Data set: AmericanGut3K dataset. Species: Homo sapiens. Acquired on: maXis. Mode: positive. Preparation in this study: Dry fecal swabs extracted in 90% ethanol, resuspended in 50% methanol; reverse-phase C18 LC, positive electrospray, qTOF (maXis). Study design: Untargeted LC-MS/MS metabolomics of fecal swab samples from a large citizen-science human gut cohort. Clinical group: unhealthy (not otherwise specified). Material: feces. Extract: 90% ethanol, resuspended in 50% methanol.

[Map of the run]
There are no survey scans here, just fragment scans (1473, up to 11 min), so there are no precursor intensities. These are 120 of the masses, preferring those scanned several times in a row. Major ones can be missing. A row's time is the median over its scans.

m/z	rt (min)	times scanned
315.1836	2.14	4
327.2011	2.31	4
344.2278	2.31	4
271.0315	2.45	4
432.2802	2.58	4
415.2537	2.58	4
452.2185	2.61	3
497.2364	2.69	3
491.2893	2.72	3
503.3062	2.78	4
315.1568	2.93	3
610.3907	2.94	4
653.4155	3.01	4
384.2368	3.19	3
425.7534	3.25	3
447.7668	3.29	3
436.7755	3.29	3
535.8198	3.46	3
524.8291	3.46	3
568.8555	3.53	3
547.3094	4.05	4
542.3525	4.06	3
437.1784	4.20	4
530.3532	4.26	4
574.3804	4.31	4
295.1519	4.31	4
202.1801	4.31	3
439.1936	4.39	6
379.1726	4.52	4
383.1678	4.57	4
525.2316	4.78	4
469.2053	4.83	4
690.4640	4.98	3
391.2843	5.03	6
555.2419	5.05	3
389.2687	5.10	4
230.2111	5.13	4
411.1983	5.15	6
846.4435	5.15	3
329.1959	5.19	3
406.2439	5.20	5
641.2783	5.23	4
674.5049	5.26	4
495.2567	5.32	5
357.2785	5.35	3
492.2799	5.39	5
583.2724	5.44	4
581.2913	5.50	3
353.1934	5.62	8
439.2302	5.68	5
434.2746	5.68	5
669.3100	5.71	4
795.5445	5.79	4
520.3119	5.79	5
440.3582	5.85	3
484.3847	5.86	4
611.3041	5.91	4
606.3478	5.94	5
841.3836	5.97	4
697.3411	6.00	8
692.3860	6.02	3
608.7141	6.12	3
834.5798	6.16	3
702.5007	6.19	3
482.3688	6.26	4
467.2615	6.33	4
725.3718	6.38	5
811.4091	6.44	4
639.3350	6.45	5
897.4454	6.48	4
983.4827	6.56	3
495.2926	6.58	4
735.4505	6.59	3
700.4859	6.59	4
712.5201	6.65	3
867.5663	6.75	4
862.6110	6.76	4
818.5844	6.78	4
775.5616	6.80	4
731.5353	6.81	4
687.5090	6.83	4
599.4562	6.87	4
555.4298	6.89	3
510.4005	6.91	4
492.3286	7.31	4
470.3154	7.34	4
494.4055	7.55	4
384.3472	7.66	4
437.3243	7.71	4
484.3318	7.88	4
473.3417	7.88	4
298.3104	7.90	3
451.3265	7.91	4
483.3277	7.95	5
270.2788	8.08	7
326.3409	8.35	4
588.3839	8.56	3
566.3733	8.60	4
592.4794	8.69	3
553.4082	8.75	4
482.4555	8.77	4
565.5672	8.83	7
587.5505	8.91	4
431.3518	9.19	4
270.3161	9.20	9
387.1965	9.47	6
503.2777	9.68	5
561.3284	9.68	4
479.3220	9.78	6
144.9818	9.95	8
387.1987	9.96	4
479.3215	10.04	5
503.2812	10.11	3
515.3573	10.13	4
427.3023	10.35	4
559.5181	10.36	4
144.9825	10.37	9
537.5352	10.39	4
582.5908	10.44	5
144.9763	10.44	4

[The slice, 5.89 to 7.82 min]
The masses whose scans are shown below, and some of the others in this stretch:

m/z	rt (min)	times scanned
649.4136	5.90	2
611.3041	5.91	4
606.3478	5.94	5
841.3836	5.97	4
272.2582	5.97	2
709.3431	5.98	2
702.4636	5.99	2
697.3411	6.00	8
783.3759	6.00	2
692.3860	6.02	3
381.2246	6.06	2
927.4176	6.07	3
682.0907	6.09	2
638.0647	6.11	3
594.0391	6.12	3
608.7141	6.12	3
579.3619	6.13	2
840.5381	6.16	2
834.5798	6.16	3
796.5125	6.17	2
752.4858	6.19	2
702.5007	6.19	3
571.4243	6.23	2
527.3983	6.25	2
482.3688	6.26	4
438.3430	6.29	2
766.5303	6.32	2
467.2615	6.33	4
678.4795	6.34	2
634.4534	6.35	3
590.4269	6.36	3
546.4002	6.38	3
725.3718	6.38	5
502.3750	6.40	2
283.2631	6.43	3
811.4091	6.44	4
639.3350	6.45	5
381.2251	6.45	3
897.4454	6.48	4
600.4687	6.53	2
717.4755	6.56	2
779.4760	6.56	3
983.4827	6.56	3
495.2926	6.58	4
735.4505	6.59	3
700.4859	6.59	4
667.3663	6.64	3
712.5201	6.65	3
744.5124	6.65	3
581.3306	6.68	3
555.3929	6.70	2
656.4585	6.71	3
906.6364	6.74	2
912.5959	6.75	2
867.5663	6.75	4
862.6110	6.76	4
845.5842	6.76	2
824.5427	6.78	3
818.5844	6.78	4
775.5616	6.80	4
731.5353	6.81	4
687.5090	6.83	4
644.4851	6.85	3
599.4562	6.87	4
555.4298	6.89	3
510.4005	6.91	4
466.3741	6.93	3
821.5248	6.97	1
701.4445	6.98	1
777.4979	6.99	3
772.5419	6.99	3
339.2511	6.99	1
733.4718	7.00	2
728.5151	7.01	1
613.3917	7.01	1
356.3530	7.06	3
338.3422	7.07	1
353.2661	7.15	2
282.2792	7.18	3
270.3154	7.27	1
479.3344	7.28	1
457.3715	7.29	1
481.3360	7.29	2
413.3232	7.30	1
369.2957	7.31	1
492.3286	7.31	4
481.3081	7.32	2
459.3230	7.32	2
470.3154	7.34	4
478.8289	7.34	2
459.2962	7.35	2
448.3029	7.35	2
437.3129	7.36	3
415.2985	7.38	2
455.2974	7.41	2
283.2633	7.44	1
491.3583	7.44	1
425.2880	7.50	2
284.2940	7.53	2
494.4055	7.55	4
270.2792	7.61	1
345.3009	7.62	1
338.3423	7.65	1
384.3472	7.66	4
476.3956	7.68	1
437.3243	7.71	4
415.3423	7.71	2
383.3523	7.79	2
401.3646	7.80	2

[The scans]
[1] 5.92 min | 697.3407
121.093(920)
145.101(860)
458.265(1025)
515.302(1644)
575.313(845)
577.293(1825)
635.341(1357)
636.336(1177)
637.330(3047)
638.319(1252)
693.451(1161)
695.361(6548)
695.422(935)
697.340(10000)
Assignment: Best ion formula, uncertain: C33H54NaO14+. This scan alone may not settle the call.

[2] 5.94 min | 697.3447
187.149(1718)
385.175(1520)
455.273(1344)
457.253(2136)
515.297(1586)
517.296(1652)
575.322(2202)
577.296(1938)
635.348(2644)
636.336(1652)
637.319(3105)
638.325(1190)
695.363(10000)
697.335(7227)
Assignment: Best ion formula, uncertain: C33H54NaO14+. This scan alone may not settle the call. (p = 0.61).
Peak assignments: m/z 455.273 C26H40NaO5+ | m/z 457.253 C25H38NaO6+ | m/z 517.296 C24H46NaO10+ | m/z 575.322 C32H47O9+ | m/z 636.336 C30H52O14+• | m/z 637.319 C31H50NaO12+ loss of C2H4O2 | m/z 697.335 C33H54NaO14+ (precursor)

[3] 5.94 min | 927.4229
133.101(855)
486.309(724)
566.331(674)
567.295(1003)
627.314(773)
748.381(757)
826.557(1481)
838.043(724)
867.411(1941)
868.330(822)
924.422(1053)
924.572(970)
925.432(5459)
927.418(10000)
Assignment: By mass alone: 133.101 C10H13+. No confident formula. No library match.

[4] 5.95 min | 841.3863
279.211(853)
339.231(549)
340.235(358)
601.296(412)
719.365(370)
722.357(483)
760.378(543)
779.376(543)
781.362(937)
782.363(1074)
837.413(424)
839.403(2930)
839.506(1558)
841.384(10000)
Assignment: Best ion formula, uncertain: C41H54N8NaO10+. This scan alone may not settle the call.

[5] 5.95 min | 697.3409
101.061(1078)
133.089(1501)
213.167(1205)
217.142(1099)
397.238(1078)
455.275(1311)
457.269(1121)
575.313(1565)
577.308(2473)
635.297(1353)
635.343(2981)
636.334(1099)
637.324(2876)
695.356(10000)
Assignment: Best ion formula, uncertain: C33H54NaO14+. This scan alone may not settle the call.

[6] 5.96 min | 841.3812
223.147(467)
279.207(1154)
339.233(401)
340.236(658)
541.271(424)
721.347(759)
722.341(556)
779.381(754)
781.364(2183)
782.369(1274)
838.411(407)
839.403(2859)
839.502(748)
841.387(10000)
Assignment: Best ion formula, uncertain: C41H54N8NaO10+. This scan alone may not settle the call. (p = 0.79).
Peak assignments: m/z 339.233 C12H31N6O5+ | m/z 841.387 C41H54N8NaO10+ (precursor)

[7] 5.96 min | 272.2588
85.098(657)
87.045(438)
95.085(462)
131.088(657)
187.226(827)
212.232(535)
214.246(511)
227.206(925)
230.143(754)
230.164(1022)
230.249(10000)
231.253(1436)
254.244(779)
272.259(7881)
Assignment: The ion is C16H34NO2+. This scan alone may not settle the call.

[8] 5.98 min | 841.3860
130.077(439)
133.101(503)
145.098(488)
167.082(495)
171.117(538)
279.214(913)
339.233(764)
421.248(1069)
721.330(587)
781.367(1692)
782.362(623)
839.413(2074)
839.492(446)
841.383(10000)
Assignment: Best ion formula, uncertain: C41H54N8NaO10+. This scan alone may not settle the call. (p = 0.79).
Peak assignments: m/z 130.077 C10H10+• | m/z 133.101 C10H13+ | m/z 171.117 C13H15+ | m/z 339.233 C12H31N6O5+ | m/z 782.362 C40H51N6NaO9+• | m/z 841.383 C41H54N8NaO10+ (precursor)

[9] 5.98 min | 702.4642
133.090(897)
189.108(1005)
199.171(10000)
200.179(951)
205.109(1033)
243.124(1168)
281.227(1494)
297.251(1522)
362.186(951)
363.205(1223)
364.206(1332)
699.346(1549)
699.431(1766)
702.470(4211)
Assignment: Best ion formula, uncertain: C33H68NO14+. This scan alone may not settle the call.

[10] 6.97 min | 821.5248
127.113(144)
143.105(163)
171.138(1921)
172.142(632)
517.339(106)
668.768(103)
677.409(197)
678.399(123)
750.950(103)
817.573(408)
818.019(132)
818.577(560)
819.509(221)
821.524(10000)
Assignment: C40H78NaO15+; most likely C40H78O15 as [M+Na]+. No structure assigned. This scan alone may not settle the call. (p = 0.73).
Structure candidates for C40H78O15 [M+Na]+, most likely first: CCCCCCCC(=O)OCCOCCOCCOCCOCCOCCOCCOCCOCCOCCOCCOCCOC(=O)CCCCCCC, p=0.19 | CCCCC(CC)C(=O)OCCOCCOCCOCCOCCOCCOCCOCCOCCOCCOCCOCCOC(=O)C(CC)CCCC, p=0.15 | CCCCCCCC(=O)OCCOCCOCCOCCOCCOCCOCCOCCOCCOCCOCCOCCOC(=O)C(CC)CCCC, p=0.05 | something else, p=0.61
Peak assignments: m/z 143.105 C8H15O2+ | m/z 171.138 C10H19O2+ | m/z 517.339 C27H49O9+ | m/z 677.409 C32H62NaO13+ | m/z 821.524 C40H78NaO15+ (precursor)

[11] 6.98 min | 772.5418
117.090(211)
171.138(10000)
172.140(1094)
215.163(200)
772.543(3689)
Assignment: [M+NH4]+ of C38H74O14, probably CCCCCCCC(=O)OCCOCCOCCOCCOCCOCCOCCOCCOCCOCCOCCOC(=O)CCCCCCC. (p = 0.72). Likely class: Glycerolipids.
Structure candidates for C38H74O14 [M+NH4]+, most likely first: CCCCCCCC(=O)OCCOCCOCCOCCOCCOCCOCCOCCOCCOCCOCCOC(=O)CCCCCCC, p=0.72 | CCCCCCCC(=O)OCCOCCOCCOCCOCCOCCOCCOCCOCCOCCOCCOC(=O)C(CC)CCCC, p=0.06 | CCCCC(CC)C(=O)OCCOCCOCCOCCOCCOCCOCCOCCOCCOCCOCCOC(=O)C(CC)CCCC, p=0.04 | something else, p=0.18
Peak assignments: m/z 171.138 C10H19O2+ | m/z 772.543 C38H78NO14+ (precursor)

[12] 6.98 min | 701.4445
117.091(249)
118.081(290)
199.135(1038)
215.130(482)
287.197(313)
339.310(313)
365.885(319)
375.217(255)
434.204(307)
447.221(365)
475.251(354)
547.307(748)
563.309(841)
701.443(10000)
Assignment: The ion is C35H66NaO12+. This ion alone may not settle the call.

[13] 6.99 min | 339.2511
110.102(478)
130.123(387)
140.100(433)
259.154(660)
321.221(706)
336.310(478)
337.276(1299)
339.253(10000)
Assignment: Best ion formula, uncertain: C20H35O4+. This scan alone may not settle the call.

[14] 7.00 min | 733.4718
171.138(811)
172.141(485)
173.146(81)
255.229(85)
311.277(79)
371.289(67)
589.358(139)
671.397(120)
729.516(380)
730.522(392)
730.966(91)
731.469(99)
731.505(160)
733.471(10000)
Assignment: C36H70NaO13+; most likely C36H70O13 as [M+Na]+. No structure assigned.

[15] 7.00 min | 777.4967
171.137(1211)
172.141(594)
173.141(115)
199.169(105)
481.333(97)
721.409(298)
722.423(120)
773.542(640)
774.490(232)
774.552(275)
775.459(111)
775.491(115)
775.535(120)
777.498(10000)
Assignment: Appears at about the same time as scan 11, and together they fit one molecule, C38H74O14, as [M+NH4]+ there and [M+Na]+ here. So this ion is probably C38H74NaO14+.

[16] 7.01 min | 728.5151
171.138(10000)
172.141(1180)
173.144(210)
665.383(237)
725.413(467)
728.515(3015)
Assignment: Appears at about the same time as scan 14, and the two masses fit one molecule, C36H70O13, as [M+Na]+ there and [M+NH4]+ here. So this ion is probably C36H74NO13+.
Peak assignments: m/z 171.138 C10H19O2+ | m/z 728.515 C36H74NO13+ (precursor)

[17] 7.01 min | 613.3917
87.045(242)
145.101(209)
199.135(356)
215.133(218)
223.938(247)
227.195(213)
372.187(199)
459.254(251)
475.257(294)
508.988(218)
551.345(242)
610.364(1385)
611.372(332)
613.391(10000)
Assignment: By mass alone: 145.101 C11H13+, 87.045 C4H7O2+. No confident formula. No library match.

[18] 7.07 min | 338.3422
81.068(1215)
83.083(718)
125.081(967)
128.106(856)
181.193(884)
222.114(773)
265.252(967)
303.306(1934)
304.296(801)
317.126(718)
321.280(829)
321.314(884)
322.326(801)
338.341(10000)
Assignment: The ion is C22H44NO+. This scan alone may not settle the call.

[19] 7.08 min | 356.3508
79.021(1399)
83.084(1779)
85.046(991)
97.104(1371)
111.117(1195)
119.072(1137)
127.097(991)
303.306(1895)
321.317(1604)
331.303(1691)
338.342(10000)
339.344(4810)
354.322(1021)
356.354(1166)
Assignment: The ion is C22H46NO2+.

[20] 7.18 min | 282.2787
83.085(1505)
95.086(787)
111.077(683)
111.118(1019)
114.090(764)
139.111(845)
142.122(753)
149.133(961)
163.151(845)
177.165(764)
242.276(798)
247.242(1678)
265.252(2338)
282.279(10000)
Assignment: Probably FA 18:1 amide, C18H35NO, as [M+H]+.

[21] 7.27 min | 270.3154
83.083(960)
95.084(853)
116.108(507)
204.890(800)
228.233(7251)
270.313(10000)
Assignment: Best ion formula, uncertain: C18H40N+.

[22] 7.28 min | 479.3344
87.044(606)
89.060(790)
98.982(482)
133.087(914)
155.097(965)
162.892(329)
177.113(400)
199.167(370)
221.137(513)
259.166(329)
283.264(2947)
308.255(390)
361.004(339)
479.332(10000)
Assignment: Best ion formula, uncertain: C28H47O6+. This scan alone may not settle the call.

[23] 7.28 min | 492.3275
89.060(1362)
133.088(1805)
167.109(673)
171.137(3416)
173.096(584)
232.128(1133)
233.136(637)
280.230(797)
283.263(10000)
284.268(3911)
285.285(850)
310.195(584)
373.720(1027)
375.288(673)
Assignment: By mass alone: 89.060 C4H9O2+. No confident formula. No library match.

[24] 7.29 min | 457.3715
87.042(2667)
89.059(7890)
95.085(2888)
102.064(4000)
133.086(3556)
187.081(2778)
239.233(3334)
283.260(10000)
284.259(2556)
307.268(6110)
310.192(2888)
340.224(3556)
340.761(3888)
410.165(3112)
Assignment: By mass alone: 133.086 C6H13O3+, 95.085 C7H11+, 89.059 C4H9O2+. No confident formula. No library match.

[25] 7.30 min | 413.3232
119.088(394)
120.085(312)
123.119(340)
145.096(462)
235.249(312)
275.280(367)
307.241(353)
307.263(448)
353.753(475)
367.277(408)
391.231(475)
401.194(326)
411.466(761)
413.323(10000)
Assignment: Best ion formula, uncertain: C24H45O5+. This scan alone may not settle the call.

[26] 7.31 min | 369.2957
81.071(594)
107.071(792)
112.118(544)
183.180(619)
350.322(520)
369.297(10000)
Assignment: Best ion formula, uncertain: C20H42NaO4+. This ion alone may not settle the call.

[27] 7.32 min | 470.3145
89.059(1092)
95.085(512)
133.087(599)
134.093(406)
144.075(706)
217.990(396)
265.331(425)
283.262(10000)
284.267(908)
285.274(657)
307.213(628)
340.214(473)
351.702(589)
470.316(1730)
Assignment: By mass alone: 95.085 C7H11+, 89.059 C4H9O2+. No confident formula. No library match.

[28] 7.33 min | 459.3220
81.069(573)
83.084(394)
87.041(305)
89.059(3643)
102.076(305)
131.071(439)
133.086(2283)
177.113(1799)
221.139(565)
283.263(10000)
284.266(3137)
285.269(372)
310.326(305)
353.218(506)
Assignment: Best ion formula, uncertain: C27H43N2O4+. This scan alone may not settle the call. (p = 0.68).
Peak assignments: m/z 81.069 C6H9+ | m/z 283.263 C18H35O2+

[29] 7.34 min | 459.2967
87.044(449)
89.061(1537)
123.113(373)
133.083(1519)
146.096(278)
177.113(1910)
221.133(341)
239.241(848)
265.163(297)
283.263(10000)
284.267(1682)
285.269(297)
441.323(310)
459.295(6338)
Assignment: Best ion formula, uncertain: C24H43O8+. This scan alone may not settle the call. (p = 0.74).
Peak assignments: m/z 87.044 C4H7O2+ | m/z 177.113 C8H17O4+ | m/z 283.263 C18H35O2+ | m/z 459.295 C24H43O8+ (precursor)

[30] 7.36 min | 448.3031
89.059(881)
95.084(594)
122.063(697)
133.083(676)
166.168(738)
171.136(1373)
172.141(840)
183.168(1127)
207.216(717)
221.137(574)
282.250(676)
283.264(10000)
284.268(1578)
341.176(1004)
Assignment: Best ion formula, uncertain: C26H42NO5+. This scan alone may not settle the call. (p = 0.84).
Peak assignments: m/z 283.264 C18H35O2+

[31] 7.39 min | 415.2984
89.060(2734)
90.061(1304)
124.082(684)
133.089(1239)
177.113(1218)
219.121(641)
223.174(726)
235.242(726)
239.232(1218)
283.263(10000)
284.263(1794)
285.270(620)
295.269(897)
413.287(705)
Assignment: By mass alone: 89.060 C4H9O2+. No confident formula. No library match.

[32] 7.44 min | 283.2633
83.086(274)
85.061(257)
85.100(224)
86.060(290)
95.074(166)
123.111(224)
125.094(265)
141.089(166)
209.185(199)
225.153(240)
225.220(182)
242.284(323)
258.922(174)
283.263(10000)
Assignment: C18H35O2+; most likely C18H34O2 as [M+H]+. No structure assigned.

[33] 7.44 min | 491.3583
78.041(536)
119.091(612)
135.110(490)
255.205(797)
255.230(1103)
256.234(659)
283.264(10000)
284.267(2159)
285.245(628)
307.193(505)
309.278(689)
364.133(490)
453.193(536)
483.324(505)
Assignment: [M+H]+ of C26H50O8; a weak lead is CCCCCCCCCCCCCCCC(=O)OCCOCCOCCOCCOCC(=O)O or something close to it. This scan alone may not settle the call. (p = 0.67).
Peak assignments: m/z 255.230 C16H31O2+ | m/z 283.264 C18H35O2+ | m/z 309.278 C20H37O2+

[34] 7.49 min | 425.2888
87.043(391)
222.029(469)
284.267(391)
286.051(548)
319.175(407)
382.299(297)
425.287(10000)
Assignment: Best ion formula, uncertain: C22H42NaO6+. This scan alone may not settle the call.

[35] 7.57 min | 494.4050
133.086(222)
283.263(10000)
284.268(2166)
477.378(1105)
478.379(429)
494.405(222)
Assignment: The ion is C26H56NO7+. Some main peaks are unassigned, so the spectrum may be mixed.

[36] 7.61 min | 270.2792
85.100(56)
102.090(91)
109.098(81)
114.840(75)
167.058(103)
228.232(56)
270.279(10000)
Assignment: Best ion formula, uncertain: C17H36NO+. This scan alone may not settle the call.

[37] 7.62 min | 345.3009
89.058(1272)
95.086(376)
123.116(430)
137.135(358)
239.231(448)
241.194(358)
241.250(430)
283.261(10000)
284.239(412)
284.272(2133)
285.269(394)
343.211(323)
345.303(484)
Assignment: [M+H]+ of C20H40O4; a weak lead is 2-(2-hydroxyethoxy)ethyl hexadecanoate, CCCCCCCCCCCCCCCC(=O)OCCOCCO or something close to it. This scan alone may not settle the call. (p = 0.59).
Peak assignments: m/z 123.116 C9H15+ | m/z 283.261 C18H35O2+ loss of C2H6O2

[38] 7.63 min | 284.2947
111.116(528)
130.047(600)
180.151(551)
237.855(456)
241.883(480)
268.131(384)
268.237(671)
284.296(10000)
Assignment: The ion is C18H38NO+.

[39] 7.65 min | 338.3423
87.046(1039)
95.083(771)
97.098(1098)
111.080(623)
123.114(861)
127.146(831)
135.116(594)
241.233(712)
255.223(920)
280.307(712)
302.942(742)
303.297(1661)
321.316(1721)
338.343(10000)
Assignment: Best ion formula, uncertain: C22H44NO+.

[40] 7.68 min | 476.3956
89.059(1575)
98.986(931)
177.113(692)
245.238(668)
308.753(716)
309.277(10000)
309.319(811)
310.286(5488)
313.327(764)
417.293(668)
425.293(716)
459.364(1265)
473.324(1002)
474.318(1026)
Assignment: C26H54NO6+; most likely C26H50O6 as [M+NH4]+. No structure assigned. Some main peaks are unassigned, so the spectrum may be mixed.

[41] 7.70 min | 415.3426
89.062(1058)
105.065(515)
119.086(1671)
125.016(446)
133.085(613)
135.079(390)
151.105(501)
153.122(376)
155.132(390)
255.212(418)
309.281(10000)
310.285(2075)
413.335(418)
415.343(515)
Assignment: The ion is C24H47O5+. This scan alone may not settle the call.

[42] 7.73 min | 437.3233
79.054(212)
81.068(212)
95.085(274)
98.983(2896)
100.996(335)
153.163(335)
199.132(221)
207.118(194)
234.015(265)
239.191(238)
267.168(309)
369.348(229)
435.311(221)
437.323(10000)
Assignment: Best ion formula, uncertain: C24H46NaO5+. This ion alone may not settle the call. (p = 0.68).
Peak assignments: m/z 79.054 C6H7+ | m/z 95.085 C7H11+ | m/z 153.163 C11H21+ | m/z 199.132 C11H19O3+ | m/z 437.323 C24H46NaO5+ (precursor)

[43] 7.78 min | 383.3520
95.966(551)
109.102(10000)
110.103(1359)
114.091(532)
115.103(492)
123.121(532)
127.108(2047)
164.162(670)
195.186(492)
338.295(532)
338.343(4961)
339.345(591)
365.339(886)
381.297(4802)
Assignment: The ion is C24H47O3+. This scan alone may not settle the call. Some main peaks are unassigned, so the spectrum may be mixed.

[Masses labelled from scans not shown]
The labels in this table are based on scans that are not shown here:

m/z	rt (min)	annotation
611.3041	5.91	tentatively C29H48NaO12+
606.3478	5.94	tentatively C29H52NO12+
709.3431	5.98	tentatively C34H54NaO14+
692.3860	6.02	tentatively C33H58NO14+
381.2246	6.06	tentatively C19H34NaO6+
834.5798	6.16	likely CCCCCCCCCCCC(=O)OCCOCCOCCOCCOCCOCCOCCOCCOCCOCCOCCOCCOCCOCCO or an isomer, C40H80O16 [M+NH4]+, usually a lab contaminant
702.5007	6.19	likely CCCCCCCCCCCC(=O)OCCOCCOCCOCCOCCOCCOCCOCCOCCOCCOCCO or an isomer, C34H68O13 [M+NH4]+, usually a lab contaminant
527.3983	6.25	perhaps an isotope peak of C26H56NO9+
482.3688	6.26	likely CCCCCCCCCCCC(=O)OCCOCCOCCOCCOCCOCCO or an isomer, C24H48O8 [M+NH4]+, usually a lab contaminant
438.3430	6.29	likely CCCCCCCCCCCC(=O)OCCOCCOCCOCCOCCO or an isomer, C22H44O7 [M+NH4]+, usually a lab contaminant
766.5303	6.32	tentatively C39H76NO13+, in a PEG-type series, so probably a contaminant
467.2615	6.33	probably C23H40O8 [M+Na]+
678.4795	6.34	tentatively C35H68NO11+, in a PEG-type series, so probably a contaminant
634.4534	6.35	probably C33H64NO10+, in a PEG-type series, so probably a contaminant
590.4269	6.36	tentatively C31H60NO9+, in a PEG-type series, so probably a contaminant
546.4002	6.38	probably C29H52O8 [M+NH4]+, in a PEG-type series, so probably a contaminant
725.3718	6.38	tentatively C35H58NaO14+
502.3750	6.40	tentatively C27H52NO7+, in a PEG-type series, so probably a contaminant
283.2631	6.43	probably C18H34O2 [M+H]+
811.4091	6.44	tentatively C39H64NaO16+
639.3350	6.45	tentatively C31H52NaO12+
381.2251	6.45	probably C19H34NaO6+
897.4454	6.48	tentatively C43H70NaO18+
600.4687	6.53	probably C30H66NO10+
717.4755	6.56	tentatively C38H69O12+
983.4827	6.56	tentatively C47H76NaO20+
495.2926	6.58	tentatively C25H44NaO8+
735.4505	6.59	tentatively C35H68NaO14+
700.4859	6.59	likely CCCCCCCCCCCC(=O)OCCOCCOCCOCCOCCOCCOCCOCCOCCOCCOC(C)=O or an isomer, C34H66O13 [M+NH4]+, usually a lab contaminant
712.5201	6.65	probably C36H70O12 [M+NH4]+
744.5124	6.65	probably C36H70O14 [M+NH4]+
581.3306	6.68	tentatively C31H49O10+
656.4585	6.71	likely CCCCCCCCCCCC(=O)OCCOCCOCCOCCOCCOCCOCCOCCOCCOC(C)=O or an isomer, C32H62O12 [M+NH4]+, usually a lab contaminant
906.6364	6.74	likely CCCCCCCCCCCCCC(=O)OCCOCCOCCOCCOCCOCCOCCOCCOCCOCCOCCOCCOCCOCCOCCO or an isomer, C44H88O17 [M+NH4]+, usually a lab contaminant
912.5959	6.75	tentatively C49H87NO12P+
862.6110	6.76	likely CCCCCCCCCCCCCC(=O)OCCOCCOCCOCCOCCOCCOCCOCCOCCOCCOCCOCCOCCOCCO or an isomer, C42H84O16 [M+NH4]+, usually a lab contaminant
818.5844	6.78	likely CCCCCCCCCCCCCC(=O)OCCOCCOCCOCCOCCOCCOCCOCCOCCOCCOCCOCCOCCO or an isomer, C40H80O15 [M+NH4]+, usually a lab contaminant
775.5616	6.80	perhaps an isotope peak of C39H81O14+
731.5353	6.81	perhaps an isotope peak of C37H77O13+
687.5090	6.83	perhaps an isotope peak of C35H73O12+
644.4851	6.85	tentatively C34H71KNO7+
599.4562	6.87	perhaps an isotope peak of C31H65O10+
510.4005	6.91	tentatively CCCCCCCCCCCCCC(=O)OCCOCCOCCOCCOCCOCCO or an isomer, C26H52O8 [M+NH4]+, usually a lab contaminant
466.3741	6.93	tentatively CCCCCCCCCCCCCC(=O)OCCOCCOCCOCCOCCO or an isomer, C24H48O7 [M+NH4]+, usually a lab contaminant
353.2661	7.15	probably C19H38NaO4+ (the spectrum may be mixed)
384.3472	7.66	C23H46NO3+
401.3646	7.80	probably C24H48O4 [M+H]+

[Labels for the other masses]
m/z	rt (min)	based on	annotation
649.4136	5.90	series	probably a PEG-type polymer or detergent, in a series 44.026 Da apart in neutral mass
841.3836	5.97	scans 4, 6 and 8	tentatively C41H54N8NaO10+
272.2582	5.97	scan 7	probably C16H34NO2+
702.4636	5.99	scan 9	tentatively C33H68NO14+
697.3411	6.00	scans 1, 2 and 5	tentatively C33H54NaO14+
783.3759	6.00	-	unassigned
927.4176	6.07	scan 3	unassigned
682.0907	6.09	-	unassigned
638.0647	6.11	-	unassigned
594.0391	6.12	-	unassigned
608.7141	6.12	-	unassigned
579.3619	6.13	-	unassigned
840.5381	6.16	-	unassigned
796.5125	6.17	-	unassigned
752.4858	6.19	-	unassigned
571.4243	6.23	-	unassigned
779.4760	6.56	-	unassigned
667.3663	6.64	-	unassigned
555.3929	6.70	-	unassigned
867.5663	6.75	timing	probably [M+Na]+ of the molecule that gives 862.6110 (C42H84O16), usually a lab contaminant
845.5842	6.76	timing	probably [M+H]+ of the molecule that gives 862.6110 (C42H84O16), usually a lab contaminant
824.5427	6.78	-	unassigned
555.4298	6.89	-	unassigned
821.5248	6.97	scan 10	probably C40H78O15 [M+Na]+
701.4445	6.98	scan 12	probably C35H66NaO12+
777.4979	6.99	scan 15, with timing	probably [M+Na]+ of the molecule that gives 772.5419 (C38H74O14), usually a lab contaminant
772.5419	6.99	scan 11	likely CCCCCCCC(=O)OCCOCCOCCOCCOCCOCCOCCOCCOCCOCCOCCOC(=O)CCCCCCC, C38H74O14 [M+NH4]+, usually a lab contaminant
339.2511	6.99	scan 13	tentatively C20H35O4+
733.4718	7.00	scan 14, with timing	probably [M+Na]+ of the molecule that gives 728.5151 (C36H70O13)
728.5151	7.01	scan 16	probably C36H70O13 [M+NH4]+
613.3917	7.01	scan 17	unassigned
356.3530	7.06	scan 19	probably C22H46NO2+
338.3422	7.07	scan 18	probably C22H44NO+
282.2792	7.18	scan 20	likely FA 18:1 amide, C18H35NO [M+H]+, usually a lab contaminant
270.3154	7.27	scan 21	tentatively C18H40N+
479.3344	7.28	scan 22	tentatively C28H47O6+
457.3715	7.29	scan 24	unassigned
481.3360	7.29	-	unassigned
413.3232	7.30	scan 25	tentatively C24H45O5+
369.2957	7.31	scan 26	tentatively C20H42NaO4+
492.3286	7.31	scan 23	unassigned
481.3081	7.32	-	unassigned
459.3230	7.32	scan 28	tentatively C27H43N2O4+
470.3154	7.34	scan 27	unassigned
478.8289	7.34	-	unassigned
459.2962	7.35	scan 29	tentatively C24H43O8+
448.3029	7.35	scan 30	tentatively C26H42NO5+
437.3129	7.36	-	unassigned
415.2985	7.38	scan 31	unassigned
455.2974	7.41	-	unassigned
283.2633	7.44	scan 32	probably C18H34O2 [M+H]+
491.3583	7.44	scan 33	tentatively CCCCCCCCCCCCCCCC(=O)OCCOCCOCCOCCOCC(=O)O or an isomer, C26H50O8 [M+H]+, usually a lab contaminant
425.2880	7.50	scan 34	tentatively C22H42NaO6+
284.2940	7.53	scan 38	probably C18H38NO+
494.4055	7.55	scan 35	probably C26H56NO7+ (the spectrum may be mixed)
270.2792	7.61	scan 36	tentatively C17H36NO+
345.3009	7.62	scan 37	tentatively 2-(2-hydroxyethoxy)ethyl hexadecanoate or an isomer, C20H40O4 [M+H]+, usually a lab contaminant
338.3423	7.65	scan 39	tentatively C22H44NO+
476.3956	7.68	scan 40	probably C26H50O6 [M+NH4]+ (the spectrum may be mixed)
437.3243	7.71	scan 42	tentatively C24H46NaO5+
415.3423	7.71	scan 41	probably C24H47O5+
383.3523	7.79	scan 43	probably C24H47O3+ (the spectrum may be mixed)

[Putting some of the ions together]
- At 6.76 min, 3 masses probably come from one molecule, likely CCCCCCCCCCCCCC(=O)OCCOCCOCCOCCOCCOCCOCCOCCOCCOCCOCCOCCOCCOCCO or an isomer (C42H84O16), usually a lab contaminant: 862.6110 [M+NH4]+, 845.5842 [M+H]+ and 867.5663 [M+Na]+.
- At 6.99 min, 2 masses probably come from one molecule, likely CCCCCCCC(=O)OCCOCCOCCOCCOCCOCCOCCOCCOCCOCCOCCOC(=O)CCCCCCC (C38H74O14), usually a lab contaminant: 772.5419 [M+NH4]+ and 777.4979 [M+Na]+.
- At 7.01 min, 2 masses probably come from one molecule, C36H70O13: 728.5151 [M+NH4]+ and 733.4718 [M+Na]+.